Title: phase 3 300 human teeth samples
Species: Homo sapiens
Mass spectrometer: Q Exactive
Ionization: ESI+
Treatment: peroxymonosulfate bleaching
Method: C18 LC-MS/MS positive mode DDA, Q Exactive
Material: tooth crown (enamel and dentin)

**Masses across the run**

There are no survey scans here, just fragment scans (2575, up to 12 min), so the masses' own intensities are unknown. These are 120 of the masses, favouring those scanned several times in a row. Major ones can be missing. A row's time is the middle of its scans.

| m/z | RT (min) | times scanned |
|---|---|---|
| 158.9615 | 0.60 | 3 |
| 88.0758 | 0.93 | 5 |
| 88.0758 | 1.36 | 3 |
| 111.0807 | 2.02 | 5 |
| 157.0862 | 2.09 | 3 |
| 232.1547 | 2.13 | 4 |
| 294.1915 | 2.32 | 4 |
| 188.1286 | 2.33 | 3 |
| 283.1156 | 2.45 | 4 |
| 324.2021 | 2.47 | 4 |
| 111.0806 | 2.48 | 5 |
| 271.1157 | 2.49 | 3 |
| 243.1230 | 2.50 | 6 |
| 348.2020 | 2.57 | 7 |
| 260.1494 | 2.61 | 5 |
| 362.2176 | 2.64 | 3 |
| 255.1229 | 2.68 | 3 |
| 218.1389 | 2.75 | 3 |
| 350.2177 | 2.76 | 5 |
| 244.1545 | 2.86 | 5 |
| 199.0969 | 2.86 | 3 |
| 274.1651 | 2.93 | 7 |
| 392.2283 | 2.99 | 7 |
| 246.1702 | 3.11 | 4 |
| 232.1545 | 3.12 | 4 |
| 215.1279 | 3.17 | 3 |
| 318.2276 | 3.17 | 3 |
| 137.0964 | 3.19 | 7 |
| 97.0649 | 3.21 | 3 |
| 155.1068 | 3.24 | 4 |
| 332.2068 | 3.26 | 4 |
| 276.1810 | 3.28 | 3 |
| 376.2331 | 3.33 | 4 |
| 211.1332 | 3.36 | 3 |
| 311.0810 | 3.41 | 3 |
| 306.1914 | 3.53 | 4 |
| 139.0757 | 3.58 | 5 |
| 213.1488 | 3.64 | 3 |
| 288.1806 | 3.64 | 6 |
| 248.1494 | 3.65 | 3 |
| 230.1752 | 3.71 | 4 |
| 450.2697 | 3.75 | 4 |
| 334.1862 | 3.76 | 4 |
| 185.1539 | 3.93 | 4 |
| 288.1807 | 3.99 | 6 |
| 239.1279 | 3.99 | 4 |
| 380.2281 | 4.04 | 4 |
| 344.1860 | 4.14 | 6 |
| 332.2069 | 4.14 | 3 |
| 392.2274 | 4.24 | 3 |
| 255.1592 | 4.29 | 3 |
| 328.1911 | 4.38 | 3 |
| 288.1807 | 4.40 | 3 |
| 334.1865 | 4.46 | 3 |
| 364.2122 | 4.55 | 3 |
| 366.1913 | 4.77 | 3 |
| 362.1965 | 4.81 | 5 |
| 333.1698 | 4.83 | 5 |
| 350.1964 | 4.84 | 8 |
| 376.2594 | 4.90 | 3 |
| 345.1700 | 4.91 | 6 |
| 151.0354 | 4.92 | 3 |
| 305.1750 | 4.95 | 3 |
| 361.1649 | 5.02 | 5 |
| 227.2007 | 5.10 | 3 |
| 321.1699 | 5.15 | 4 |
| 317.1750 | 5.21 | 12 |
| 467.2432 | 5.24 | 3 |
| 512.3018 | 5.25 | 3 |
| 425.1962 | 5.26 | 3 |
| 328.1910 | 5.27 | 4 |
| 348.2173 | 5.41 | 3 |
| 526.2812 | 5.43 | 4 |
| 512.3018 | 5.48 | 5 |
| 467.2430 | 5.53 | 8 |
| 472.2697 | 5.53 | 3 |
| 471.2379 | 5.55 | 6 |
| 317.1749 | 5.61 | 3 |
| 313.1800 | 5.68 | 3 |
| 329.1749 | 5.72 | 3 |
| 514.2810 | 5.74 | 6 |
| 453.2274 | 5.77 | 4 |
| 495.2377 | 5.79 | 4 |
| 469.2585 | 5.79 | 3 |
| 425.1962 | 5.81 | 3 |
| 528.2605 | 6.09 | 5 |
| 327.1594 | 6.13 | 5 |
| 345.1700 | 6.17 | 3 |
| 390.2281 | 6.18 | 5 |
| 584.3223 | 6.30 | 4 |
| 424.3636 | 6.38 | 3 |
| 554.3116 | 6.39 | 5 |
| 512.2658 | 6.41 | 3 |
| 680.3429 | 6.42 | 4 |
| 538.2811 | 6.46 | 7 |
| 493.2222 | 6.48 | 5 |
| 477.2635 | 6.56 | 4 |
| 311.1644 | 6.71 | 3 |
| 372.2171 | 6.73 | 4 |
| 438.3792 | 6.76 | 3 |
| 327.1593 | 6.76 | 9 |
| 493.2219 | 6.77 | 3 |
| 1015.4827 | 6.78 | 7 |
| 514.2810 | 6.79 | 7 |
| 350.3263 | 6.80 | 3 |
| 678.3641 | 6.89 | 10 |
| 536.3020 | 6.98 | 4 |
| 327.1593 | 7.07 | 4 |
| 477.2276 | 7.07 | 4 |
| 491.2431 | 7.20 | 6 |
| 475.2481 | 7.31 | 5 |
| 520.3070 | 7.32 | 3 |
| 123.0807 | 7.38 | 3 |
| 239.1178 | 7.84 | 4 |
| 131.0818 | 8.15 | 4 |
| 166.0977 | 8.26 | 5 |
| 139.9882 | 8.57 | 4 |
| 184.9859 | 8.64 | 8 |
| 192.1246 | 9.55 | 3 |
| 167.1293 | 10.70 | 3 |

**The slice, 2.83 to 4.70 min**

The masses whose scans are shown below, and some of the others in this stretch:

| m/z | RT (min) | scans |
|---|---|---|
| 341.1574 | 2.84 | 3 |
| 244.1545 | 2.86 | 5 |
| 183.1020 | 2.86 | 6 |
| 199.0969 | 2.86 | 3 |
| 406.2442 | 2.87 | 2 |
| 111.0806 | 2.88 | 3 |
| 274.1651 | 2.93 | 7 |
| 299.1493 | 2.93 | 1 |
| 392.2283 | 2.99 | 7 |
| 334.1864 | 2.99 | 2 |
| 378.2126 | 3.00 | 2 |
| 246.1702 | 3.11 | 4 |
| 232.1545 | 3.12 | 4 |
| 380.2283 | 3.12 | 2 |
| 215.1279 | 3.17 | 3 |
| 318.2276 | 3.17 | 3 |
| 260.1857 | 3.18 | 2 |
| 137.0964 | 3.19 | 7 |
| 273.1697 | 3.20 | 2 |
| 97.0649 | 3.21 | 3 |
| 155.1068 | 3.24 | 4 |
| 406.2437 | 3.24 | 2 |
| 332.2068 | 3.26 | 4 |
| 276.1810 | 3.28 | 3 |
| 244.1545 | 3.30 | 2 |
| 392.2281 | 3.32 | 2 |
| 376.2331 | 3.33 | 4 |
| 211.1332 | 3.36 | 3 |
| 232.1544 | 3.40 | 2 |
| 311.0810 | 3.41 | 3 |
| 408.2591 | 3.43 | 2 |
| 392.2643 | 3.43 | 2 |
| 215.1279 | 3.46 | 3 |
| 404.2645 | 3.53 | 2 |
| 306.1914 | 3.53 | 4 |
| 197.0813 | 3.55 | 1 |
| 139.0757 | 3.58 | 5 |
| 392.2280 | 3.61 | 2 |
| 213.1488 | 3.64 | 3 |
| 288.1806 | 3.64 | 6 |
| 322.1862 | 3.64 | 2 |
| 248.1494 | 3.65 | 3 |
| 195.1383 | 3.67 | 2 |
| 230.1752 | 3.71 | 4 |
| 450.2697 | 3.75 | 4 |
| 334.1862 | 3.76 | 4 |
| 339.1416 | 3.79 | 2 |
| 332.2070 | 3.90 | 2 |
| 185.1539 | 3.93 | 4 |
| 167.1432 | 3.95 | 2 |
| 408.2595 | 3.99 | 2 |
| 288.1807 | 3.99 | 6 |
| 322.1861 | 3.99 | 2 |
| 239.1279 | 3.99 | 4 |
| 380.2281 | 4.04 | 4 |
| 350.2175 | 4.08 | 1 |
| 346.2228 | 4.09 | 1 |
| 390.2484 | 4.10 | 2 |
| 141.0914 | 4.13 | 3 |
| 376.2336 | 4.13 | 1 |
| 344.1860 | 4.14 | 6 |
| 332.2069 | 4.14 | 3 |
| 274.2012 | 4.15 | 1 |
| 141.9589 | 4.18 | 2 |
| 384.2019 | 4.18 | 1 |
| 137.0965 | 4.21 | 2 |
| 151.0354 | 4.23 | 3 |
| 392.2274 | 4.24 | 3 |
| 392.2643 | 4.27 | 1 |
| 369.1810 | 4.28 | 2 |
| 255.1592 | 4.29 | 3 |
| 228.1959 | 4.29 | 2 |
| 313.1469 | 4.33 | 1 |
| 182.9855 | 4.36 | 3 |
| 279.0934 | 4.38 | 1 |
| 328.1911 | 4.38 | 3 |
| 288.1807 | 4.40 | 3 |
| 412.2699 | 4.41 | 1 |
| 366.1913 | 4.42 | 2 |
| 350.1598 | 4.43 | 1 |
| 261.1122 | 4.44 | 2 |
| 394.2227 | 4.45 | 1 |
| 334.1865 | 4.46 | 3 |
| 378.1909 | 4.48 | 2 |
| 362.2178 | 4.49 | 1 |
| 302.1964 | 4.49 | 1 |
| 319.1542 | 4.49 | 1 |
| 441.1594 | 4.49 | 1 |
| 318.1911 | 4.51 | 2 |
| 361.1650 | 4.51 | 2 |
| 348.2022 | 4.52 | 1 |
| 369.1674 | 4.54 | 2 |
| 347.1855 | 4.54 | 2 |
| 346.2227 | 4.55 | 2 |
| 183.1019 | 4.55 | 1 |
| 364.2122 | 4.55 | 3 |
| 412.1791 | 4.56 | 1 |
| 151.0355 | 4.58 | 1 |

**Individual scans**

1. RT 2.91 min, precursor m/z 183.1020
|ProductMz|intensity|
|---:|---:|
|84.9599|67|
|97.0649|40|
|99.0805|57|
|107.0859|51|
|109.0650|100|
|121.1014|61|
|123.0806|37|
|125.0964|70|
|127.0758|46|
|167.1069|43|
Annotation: Composition C10H15O3+; not identified further. Confidence 0.97.
Annotated peaks: 97.0649 C6H9O+ (C4H6O2 lost) | 99.0805 C6H11O+ (C4H4O2 lost) | 107.0859 C8H11+ (C2H4O3 lost) | 109.0650 C7H9O+ (C3H6O2 lost) | 121.1014 C9H13+ (CH2O3 lost) | 125.0964 C8H13O+ (C2H2O2 lost) | 127.0758 C7H11O2+ (C3H4O lost)

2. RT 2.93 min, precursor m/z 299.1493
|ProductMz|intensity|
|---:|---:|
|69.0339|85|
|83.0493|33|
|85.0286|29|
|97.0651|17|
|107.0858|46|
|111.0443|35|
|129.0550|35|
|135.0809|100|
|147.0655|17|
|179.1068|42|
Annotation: Ion formula probably C15H23O6+. This ion alone may not settle the call. Confidence 0.82.
Annotated peaks: 69.0339 C4H5O+ | 83.0493 C5H7O+ | 85.0286 C4H5O2+ | 97.0651 C6H9O+ | 107.0858 C8H11+ | 111.0443 C6H7O2+ | 129.0550 C6H9O3+ | 135.0809 C9H11O+ | 147.0655 C6H11O4+ | 179.1068 C11H15O2+

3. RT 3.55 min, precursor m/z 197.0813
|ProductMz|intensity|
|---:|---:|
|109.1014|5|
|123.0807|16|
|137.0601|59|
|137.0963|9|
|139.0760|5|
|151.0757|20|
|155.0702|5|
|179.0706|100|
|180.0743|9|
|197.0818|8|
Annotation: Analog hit: 1H-2-benzopyran-1-one, 6,8-dihydroxy-3-methyl- | Cc1cc2cc(O)cc(O)c2c(=O)o1 | [M+H]+ | delta +4.0313 | +H4. So [M+H]+ of C10H12O4. Treat the relationship as a lead only.
Annotated peaks: 137.0601 C8H9O2+ (C2H4O2 lost) | 151.0757 C9H11O2+ (CH2O2 lost) | 155.0702 C8H11O3+ (C2H2O lost) | 179.0706 C10H11O3+ (H2O lost) | 197.0818 C10H13O4+ (precursor)

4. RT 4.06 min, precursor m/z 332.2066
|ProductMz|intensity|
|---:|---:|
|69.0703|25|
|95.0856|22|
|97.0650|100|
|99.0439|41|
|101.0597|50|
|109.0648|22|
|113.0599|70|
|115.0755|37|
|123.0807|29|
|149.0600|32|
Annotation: Likely formula C16H26O6 ([M+NH4]+, ion C16H30NO6+). Confidence 0.88.
Annotated peaks: 69.0703 C5H9+ | 95.0856 C7H11+ | 97.0650 C6H9O+ | 99.0439 C5H7O2+ | 101.0597 C5H9O2+ | 109.0648 C7H9O+ | 113.0599 C6H9O2+ | 115.0755 C6H11O2+ | 149.0600 C9H9O2+

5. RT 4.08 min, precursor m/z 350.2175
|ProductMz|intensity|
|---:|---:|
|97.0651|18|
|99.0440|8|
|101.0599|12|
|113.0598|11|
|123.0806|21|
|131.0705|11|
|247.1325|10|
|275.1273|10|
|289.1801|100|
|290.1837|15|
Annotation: Ion formula probably C16H32NO7+. A better scan would help confirm this. Much of the strong signal is not assigned to this ion.

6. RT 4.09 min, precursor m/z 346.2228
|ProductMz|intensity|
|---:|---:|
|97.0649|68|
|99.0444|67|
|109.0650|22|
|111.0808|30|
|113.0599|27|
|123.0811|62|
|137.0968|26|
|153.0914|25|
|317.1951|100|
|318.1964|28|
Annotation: Likely formula C17H28O6 ([M+NH4]+, ion C17H32NO6+). Confidence 0.82.
Annotated peaks: 97.0649 C6H9O+ | 99.0444 C5H7O2+ | 109.0650 C7H9O+ | 111.0808 C7H11O+ | 113.0599 C6H9O2+ | 137.0968 C9H13O+ | 153.0914 C9H13O2+

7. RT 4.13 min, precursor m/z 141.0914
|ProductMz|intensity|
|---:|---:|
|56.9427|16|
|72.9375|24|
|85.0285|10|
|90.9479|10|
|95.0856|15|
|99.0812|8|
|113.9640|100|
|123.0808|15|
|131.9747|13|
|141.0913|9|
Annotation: Likely formula C8H12O2 ([M+H]+, ion C8H13O2+). Much of the strong signal is not assigned to this ion.

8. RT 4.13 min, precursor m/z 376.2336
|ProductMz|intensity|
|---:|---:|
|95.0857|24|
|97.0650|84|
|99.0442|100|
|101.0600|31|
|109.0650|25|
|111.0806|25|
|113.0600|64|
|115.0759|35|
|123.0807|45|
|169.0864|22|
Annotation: Ion formula probably C18H34NO7+. Confidence 0.80.
Annotated peaks: 95.0857 C7H11+ | 97.0650 C6H9O+ | 99.0442 C5H7O2+ | 101.0600 C5H9O2+ | 109.0650 C7H9O+ | 111.0806 C7H11O+ | 113.0600 C6H9O2+ | 115.0759 C6H11O2+ | 169.0864 C9H13O3+

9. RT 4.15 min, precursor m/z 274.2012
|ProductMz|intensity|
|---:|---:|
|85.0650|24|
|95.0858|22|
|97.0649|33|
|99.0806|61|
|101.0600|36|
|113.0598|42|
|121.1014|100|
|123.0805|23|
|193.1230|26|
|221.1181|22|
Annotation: Likely formula C14H24O4 ([M+NH4]+, ion C14H28NO4+). Confidence 0.83.
Annotated peaks: 85.0650 C5H9O+ | 95.0858 C7H11+ | 97.0649 C6H9O+ | 99.0806 C6H11O+ | 101.0600 C5H9O2+ | 113.0598 C6H9O2+ | 121.1014 C9H13+ | 193.1230 C12H17O2+

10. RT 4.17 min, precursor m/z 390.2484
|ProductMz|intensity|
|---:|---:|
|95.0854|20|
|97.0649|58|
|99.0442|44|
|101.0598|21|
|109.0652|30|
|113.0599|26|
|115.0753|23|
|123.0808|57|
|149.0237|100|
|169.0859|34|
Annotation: Ion formula probably C19H36NO7+. Confidence 0.81.
Annotated peaks: 95.0854 C7H11+ | 97.0649 C6H9O+ | 99.0442 C5H7O2+ | 101.0598 C5H9O2+ | 109.0652 C7H9O+ | 113.0599 C6H9O2+ | 115.0753 C6H11O2+ | 149.0237 C8H5O3+ | 169.0859 C9H13O3+

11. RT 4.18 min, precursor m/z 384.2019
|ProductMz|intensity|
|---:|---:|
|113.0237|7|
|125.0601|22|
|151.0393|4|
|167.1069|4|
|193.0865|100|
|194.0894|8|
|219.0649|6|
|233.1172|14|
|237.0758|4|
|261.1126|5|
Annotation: Likely formula C19H26O7 ([M+NH4]+, ion C19H30NO7+). Confidence 0.72.
Annotated peaks: 113.0237 C5H5O3+ | 125.0601 C7H9O2+ | 151.0393 C8H7O3+ | 167.1069 C10H15O2+ | 193.0865 C11H13O3+ | 233.1172 C14H17O3+

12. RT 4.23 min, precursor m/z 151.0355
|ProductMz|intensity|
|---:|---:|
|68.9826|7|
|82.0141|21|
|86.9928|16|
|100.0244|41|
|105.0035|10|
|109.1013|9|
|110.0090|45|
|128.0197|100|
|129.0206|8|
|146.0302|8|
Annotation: Likely magnesium adduct ion: MgC5H7N2O2+. Confidence 0.79.

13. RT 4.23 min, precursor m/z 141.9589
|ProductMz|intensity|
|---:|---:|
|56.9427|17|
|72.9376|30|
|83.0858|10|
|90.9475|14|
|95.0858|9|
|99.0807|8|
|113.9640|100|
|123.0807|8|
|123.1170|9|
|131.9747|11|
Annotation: Likely iron adduct ion: FeC3H4NO2+. Confidence 0.97.

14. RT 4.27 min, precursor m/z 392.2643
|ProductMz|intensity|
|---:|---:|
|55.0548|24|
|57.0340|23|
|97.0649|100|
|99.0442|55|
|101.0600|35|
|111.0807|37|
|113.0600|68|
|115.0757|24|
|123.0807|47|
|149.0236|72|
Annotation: Likely formula C19H34O7 ([M+NH4]+, ion C19H38NO7+). Confidence 0.89.
Annotated peaks: 55.0548 C4H7+ | 57.0340 C3H5O+ | 97.0649 C6H9O+ | 99.0442 C5H7O2+ | 101.0600 C5H9O2+ | 111.0807 C7H11O+ | 113.0600 C6H9O2+ | 115.0757 C6H11O2+ | 149.0236 C8H5O3+

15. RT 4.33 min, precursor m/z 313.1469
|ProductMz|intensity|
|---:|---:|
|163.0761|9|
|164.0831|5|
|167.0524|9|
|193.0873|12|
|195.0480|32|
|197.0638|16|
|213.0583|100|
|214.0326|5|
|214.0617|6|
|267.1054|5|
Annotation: Tentative formulas, best first: C16H25O4S+, score 0.72. Top candidate: [M+H]+ of C16H24O4S. Under C16H25O4S+: peaks explained: 267.1054 C14H19O3S+, 213.0583 C10H13O3S+, 197.0638 C10H13O2S+, 195.0480 C10H11O2S+, 193.0873 C11H13O3+, 167.0524 C9H11OS+, 163.0761 C10H11O2+. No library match.

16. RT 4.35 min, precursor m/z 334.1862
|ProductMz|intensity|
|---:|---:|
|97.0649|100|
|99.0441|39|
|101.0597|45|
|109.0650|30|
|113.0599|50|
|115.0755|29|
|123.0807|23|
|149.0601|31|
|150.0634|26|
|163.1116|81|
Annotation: Likely formula C15H24O7 ([M+NH4]+, ion C15H28NO7+). Confidence 0.86.
Possible structures for C15H24O7 [M+NH4]+ (probability): CC1(C)OCC(C2OC(C)(C)OC2C2OC(C)(C)OC2=O)O1 (0.11) | not listed (0.89)
Annotated peaks: 97.0649 C6H9O+ | 99.0441 C5H7O2+ | 101.0597 C5H9O2+ | 109.0650 C7H9O+ | 113.0599 C6H9O2+ | 115.0755 C6H11O2+ | 149.0601 C9H9O2+ | 163.1116 C11H15O+

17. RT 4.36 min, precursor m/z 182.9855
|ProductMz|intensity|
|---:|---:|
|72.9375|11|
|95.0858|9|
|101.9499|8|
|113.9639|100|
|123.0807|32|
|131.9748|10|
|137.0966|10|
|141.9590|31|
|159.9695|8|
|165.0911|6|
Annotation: Likely iron adduct ion: FeC5H7N2O2+. Confidence 0.75.

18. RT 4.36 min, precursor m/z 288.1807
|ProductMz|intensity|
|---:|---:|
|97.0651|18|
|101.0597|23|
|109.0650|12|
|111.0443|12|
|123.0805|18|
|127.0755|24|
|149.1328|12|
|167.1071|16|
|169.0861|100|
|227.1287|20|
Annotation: Likely formula C14H22O5 ([M+NH4]+, ion C14H26NO5+). Confidence 0.76.
Annotated peaks: 97.0651 C6H9O+ | 101.0597 C5H9O2+ | 109.0650 C7H9O+ | 111.0443 C6H7O2+ | 127.0755 C7H11O2+ | 149.1328 C11H17+ | 167.1071 C10H15O2+ | 169.0861 C9H13O3+ | 227.1287 C12H19O4+ (C2H7NO lost)

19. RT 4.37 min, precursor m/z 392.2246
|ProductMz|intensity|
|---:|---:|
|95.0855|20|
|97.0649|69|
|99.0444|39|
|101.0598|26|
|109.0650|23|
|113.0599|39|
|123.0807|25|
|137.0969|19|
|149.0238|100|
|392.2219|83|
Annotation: By mass alone: 137.0969 C9H13O+, 113.0599 C6H9O2+, 109.0650 C7H9O+, 101.0598 C5H9O2+, 99.0444 C5H7O2+, 97.0649 C6H9O+, 95.0855 C7H11+. Tentative formulas, best first: C22H34NO3S+, score 0.19. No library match.

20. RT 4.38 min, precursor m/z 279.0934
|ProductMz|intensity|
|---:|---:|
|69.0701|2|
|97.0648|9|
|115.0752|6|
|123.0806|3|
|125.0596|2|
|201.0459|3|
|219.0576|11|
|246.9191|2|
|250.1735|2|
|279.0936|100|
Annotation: Composition C18H16OP+; not identified further.

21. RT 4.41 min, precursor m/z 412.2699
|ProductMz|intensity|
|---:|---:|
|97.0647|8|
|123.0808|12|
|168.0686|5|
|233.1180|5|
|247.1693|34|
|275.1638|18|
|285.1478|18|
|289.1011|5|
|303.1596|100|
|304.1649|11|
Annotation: By mass alone: 97.0647 C6H9O+. Formula: undetermined. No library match.

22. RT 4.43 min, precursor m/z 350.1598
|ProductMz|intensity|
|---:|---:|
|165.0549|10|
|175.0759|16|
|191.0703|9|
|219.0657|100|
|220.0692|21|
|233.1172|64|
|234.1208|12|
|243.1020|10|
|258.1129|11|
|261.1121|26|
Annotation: Likely formula C18H23NO6 ([M+H]+, ion C18H24NO6+). Confidence 0.85.
Annotated peaks: 165.0549 C9H9O3+ | 175.0759 C11H11O2+ | 191.0703 C11H11O3+ | 219.0657 C12H11O4+ | 233.1172 C14H17O3+ | 243.1020 C15H15O3+ | 258.1129 C15H16NO3+ (C3H8O3 lost) | 261.1121 C15H17O4+ (C3H7NO2 lost)

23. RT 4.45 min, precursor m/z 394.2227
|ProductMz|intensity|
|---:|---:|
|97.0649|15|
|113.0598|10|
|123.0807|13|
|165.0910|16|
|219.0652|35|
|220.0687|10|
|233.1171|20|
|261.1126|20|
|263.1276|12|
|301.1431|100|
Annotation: Likely formula C21H28O6 ([M+NH4]+, ion C21H32NO6+). Confidence 0.73.
Annotated peaks: 97.0649 C6H9O+ | 113.0598 C6H9O2+ | 165.0910 C10H13O2+ | 219.0652 C12H11O4+ | 233.1171 C14H17O3+ | 261.1126 C15H17O4+ | 263.1276 C15H19O4+ | 301.1431 C18H21O4+

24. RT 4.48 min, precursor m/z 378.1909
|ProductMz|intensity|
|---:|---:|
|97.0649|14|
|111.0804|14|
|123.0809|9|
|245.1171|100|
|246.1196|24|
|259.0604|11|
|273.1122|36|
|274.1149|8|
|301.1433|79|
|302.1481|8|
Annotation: Likely formula C20H24O6 ([M+NH4]+, ion C20H28NO6+). A better scan would help confirm this. Confidence 0.81.
Annotated peaks: 97.0649 C6H9O+ | 111.0804 C7H11O+ | 245.1171 C15H17O3+ | 273.1122 C16H17O4+ | 301.1433 C18H21O4+ (C2H7NO2 lost)

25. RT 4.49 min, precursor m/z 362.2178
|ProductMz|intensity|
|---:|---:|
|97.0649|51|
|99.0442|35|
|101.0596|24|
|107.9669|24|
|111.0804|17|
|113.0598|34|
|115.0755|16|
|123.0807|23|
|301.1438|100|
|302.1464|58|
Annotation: Likely formula C17H28O7 ([M+NH4]+, ion C17H32NO7+). A better scan would help confirm this. Confidence 0.79.
Annotated peaks: 97.0649 C6H9O+ | 99.0442 C5H7O2+ | 101.0596 C5H9O2+ | 111.0804 C7H11O+ | 113.0598 C6H9O2+ | 115.0755 C6H11O2+

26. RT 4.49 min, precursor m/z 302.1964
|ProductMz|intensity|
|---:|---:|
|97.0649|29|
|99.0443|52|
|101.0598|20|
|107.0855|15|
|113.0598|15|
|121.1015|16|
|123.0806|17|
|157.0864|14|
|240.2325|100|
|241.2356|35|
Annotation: Likely formula C15H24O5 ([M+NH4]+, ion C15H28NO5+). Confidence 0.89.
Annotated peaks: 97.0649 C6H9O+ | 99.0443 C5H7O2+ | 101.0598 C5H9O2+ | 107.0855 C8H11+ | 113.0598 C6H9O2+ | 121.1015 C9H13+ | 157.0864 C8H13O3+

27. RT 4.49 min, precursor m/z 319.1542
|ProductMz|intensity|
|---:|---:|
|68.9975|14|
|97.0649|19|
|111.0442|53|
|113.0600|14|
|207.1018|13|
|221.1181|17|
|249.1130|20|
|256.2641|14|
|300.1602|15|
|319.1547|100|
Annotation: Ion formula probably C18H23O5+. Confidence 0.72.
Annotated peaks: 68.9975 C3HO2+ | 97.0649 C6H9O+ | 111.0442 C6H7O2+ | 113.0600 C6H9O2+ | 207.1018 C12H15O3+ | 221.1181 C13H17O3+ (C5H6O2 lost) | 249.1130 C14H17O4+ (C4H6O lost) | 319.1547 C18H23O5+ (precursor)

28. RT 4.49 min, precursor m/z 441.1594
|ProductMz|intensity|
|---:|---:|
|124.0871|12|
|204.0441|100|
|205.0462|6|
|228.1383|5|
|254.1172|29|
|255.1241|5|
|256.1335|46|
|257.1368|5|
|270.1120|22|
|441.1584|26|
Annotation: Tentative formulas, best first: C22H25N4O4S+, score 0.59. Top candidate: [M+H]+ of C22H24N4O4S. Under C22H25N4O4S+: peaks explained: 255.1241 C14H15N4O+, 228.1383 C15H18NO+, 124.0871 C6H10N3+. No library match.

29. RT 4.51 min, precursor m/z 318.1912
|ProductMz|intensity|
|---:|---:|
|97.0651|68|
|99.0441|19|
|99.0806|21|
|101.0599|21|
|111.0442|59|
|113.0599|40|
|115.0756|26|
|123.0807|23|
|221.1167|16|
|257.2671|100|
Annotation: Likely formula C15H24O6 ([M+NH4]+, ion C15H28NO6+). Confidence 0.90.
Annotated peaks: 97.0651 C6H9O+ | 99.0441 C5H7O2+ | 99.0806 C6H11O+ | 101.0599 C5H9O2+ | 111.0442 C6H7O2+ | 113.0599 C6H9O2+ | 115.0756 C6H11O2+ | 221.1167 C13H17O3+

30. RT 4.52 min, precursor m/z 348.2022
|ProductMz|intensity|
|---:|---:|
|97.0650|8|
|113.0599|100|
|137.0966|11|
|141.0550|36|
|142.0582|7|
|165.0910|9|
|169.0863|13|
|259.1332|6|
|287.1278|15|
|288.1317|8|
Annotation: Ion formula probably C16H30NO7+. The call may need more than this one scan. Confidence 0.60.
Annotated peaks: 97.0650 C6H9O+ | 113.0599 C6H9O2+ | 137.0966 C9H13O+ | 141.0550 C7H9O3+ | 165.0910 C10H13O2+ | 169.0863 C9H13O3+ | 259.1332 C16H19O3+

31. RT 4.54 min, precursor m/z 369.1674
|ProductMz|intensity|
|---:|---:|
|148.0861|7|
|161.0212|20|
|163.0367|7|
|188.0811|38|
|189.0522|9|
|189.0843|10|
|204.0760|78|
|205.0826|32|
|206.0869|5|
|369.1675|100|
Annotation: Likely formula C20H26O5 ([M+Na]+, ion C20H26NaO5+). Confidence 0.85.
Annotated peaks: 161.0212 C7H6NaO3+ | 163.0367 C7H8NaO3+ | 188.0811 C10H13NaO2+• | 189.0522 C9H10NaO3+ | 204.0760 C10H13NaO3+• | 369.1675 C20H26NaO5+ (precursor)

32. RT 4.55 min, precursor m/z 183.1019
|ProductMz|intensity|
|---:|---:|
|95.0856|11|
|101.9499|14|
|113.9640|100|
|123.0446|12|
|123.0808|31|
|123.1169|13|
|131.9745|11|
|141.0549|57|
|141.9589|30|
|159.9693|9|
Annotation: Likely formula C10H14O3 ([M+H]+, ion C10H15O3+). Much of the strong signal is not assigned to this ion.

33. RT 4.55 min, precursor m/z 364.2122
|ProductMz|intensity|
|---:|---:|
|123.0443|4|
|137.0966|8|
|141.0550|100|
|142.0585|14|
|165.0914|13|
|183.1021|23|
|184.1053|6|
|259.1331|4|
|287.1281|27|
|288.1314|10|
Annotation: Appears at about the same time as scan 31, and together they fit one molecule, C20H26O5, as [M+Na]+ there and [M+NH4]+ here. So this ion is probably C20H30NO5+.
Annotated peaks: 123.0443 C7H7O2+ | 137.0966 C9H13O+ | 141.0550 C7H9O3+ | 165.0914 C10H13O2+ | 183.1021 C10H15O3+ | 287.1281 C17H19O4+

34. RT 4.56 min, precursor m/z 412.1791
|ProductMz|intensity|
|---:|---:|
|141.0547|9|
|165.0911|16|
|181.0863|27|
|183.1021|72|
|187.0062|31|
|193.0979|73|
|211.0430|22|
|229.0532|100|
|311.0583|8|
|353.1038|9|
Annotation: By mass alone: 141.0547 C7H9O3+. Tentative formulas, best first: C22H27N3O3P+, score 0.65. Top candidate: [M+H]+ of C22H26N3O3P. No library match.

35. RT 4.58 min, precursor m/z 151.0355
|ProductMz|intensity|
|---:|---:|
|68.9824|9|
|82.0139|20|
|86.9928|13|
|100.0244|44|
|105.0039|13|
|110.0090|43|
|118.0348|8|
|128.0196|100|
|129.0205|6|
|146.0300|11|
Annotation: Likely magnesium adduct ion: MgC5H7N2O2+. Confidence 0.79.

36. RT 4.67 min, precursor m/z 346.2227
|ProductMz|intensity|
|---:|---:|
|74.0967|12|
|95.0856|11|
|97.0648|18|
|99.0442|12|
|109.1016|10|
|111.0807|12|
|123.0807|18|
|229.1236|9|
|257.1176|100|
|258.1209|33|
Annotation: Composition C17H32NO6+; not identified further. A better scan would help confirm this. Much of the strong signal is not assigned to this ion.

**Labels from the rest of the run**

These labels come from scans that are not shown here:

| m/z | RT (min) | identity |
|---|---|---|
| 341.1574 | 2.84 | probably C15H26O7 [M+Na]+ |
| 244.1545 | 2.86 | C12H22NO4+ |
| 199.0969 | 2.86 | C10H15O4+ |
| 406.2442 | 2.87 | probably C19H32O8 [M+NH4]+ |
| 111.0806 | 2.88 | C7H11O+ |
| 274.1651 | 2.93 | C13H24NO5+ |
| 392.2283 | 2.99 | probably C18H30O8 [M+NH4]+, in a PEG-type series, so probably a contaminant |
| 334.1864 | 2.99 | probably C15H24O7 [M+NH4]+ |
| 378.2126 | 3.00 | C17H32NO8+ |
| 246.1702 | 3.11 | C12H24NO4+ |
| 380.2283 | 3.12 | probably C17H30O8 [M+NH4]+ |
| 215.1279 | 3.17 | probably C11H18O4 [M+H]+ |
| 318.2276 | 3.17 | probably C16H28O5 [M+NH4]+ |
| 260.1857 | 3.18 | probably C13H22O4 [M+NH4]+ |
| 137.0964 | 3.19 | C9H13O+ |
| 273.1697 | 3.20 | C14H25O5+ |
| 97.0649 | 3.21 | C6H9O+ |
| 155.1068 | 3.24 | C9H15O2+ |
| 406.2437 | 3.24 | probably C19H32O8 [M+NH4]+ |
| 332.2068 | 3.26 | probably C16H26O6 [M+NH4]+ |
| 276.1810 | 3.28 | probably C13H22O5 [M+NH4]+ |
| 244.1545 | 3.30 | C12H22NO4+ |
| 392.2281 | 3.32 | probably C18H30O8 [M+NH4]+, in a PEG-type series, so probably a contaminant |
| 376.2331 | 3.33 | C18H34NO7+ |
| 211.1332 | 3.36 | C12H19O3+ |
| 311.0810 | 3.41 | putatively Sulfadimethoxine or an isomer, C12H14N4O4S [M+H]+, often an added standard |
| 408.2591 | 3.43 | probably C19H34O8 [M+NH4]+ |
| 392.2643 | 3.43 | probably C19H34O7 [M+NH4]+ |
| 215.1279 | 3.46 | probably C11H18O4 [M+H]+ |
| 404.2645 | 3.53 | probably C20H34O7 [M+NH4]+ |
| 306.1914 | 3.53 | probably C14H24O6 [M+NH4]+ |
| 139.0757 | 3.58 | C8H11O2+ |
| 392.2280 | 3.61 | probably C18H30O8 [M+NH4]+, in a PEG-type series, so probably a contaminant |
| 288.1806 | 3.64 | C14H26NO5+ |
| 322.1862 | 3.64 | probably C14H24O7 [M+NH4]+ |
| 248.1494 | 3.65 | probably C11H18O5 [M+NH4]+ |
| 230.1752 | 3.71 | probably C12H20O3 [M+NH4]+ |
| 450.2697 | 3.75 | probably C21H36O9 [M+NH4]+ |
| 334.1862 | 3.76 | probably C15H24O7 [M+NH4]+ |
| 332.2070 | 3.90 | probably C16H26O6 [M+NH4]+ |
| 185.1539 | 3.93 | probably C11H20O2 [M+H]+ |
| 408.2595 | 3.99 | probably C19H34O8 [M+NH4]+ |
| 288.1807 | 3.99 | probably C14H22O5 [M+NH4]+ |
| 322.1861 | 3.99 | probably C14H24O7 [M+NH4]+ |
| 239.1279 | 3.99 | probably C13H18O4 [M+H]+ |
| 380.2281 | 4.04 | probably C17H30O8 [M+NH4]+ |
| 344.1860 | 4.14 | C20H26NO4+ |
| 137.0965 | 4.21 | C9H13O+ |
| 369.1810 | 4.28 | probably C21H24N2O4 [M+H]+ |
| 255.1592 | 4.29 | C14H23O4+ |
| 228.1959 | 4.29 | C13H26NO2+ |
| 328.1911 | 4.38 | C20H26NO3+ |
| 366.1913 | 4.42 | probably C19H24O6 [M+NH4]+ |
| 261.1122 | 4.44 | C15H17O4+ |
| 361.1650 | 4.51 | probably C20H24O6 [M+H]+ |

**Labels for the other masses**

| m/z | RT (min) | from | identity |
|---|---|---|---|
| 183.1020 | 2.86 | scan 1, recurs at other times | C10H15O3+ (perhaps background, or a peak's tail) |
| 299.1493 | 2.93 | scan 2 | tentatively C15H23O6+ |
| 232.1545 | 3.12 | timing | probably [M+NH4]+ of the molecule that gives 215.1279 (C11H18O4) |
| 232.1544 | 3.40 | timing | probably [M+NH4]+ of the molecule that gives 215.1279 (C11H18O4) |
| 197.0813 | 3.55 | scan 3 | probably C10H12O4 [M+H]+ |
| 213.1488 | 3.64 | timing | probably [M+H]+ of the molecule that gives 230.1752 (C12H20O3) |
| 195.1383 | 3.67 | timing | probably [M+H-H2O]+ of the molecule that gives 230.1752 (C12H20O3) |
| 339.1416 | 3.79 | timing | probably [M+Na]+ of the molecule that gives 334.1862 (C15H24O7) |
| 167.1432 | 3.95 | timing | probably [M+H-H2O]+ of the molecule that gives 185.1539 (C11H20O2) |
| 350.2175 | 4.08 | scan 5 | tentatively C16H32NO7+ (the spectrum may be mixed) |
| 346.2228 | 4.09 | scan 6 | probably C17H28O6 [M+NH4]+ |
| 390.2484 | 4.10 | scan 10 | tentatively C19H36NO7+ |
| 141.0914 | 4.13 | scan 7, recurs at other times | probably C8H12O2 [M+H]+ (the spectrum may be mixed) (perhaps background, or a peak's tail) |
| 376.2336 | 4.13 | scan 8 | tentatively C18H34NO7+ |
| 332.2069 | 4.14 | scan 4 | probably C16H26O6 [M+NH4]+ |
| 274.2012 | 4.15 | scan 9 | probably C14H24O4 [M+NH4]+ |
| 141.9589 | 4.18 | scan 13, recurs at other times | probably an iron adduct ion (perhaps background, or a peak's tail) |
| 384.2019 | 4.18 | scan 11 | probably C19H26O7 [M+NH4]+ |
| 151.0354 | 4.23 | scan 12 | probably a magnesium adduct ion |
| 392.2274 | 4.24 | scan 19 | unknown |
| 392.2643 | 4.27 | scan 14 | probably C19H34O7 [M+NH4]+ |
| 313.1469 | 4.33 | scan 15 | unknown |
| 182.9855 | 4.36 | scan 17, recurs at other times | probably an iron adduct ion (perhaps background, or a peak's tail) |
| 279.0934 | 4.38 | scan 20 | probably C18H16OP+ |
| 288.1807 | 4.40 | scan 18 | probably C14H22O5 [M+NH4]+ |
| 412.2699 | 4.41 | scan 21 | unknown |
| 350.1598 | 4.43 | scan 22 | probably C18H23NO6 [M+H]+ |
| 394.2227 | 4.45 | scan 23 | probably C21H28O6 [M+NH4]+ |
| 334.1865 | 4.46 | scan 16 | probably C15H24O7 [M+NH4]+ |
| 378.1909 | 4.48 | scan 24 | probably C20H24O6 [M+NH4]+ |
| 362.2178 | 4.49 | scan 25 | probably C17H28O7 [M+NH4]+ |
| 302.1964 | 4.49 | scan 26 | probably C15H24O5 [M+NH4]+ |
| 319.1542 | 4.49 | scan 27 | tentatively C18H23O5+ |
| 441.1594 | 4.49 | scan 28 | unknown |
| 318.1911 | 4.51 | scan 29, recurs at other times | probably C15H24O6 [M+NH4]+ (perhaps background, or a peak's tail) |
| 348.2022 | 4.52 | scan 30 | tentatively C16H30NO7+ |
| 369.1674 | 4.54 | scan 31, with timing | probably [M+Na]+ of the molecule that gives 364.2122 (C20H26O5) |
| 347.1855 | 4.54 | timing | probably [M+H]+ of the molecule that gives 364.2122 (C20H26O5) |
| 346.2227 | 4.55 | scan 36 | probably C17H32NO6+ (the spectrum may be mixed) |
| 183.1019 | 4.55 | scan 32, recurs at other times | probably C10H14O3 [M+H]+ (the spectrum may be mixed) (perhaps background, or a peak's tail) |
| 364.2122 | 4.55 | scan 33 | probably C20H26O5 [M+NH4]+ |
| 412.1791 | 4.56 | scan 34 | unknown |
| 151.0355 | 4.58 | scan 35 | probably a magnesium adduct ion |

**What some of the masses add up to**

- At 3.17 min, 2 masses probably come from one molecule, C11H18O4: 215.1279 [M+H]+ and 232.1545 [M+NH4]+.
- At 3.46 min, 2 masses probably come from one molecule, C11H18O4: 215.1279 [M+H]+ and 232.1544 [M+NH4]+.
- At 3.71 min, 3 masses probably come from one molecule, C12H20O3: 230.1752 [M+NH4]+, 213.1488 [M+H]+ and 195.1383 [M+H-H2O]+.
- At 3.76 min, 2 masses probably come from one molecule, C15H24O7: 334.1862 [M+NH4]+ and 339.1416 [M+Na]+.
- At 3.93 min, 2 masses probably come from one molecule, C11H20O2: 185.1539 [M+H]+ and 167.1432 [M+H-H2O]+.
- At 4.55 min, 3 masses probably come from one molecule, C20H26O5: 364.2122 [M+NH4]+, 347.1855 [M+H]+ and 369.1674 [M+Na]+.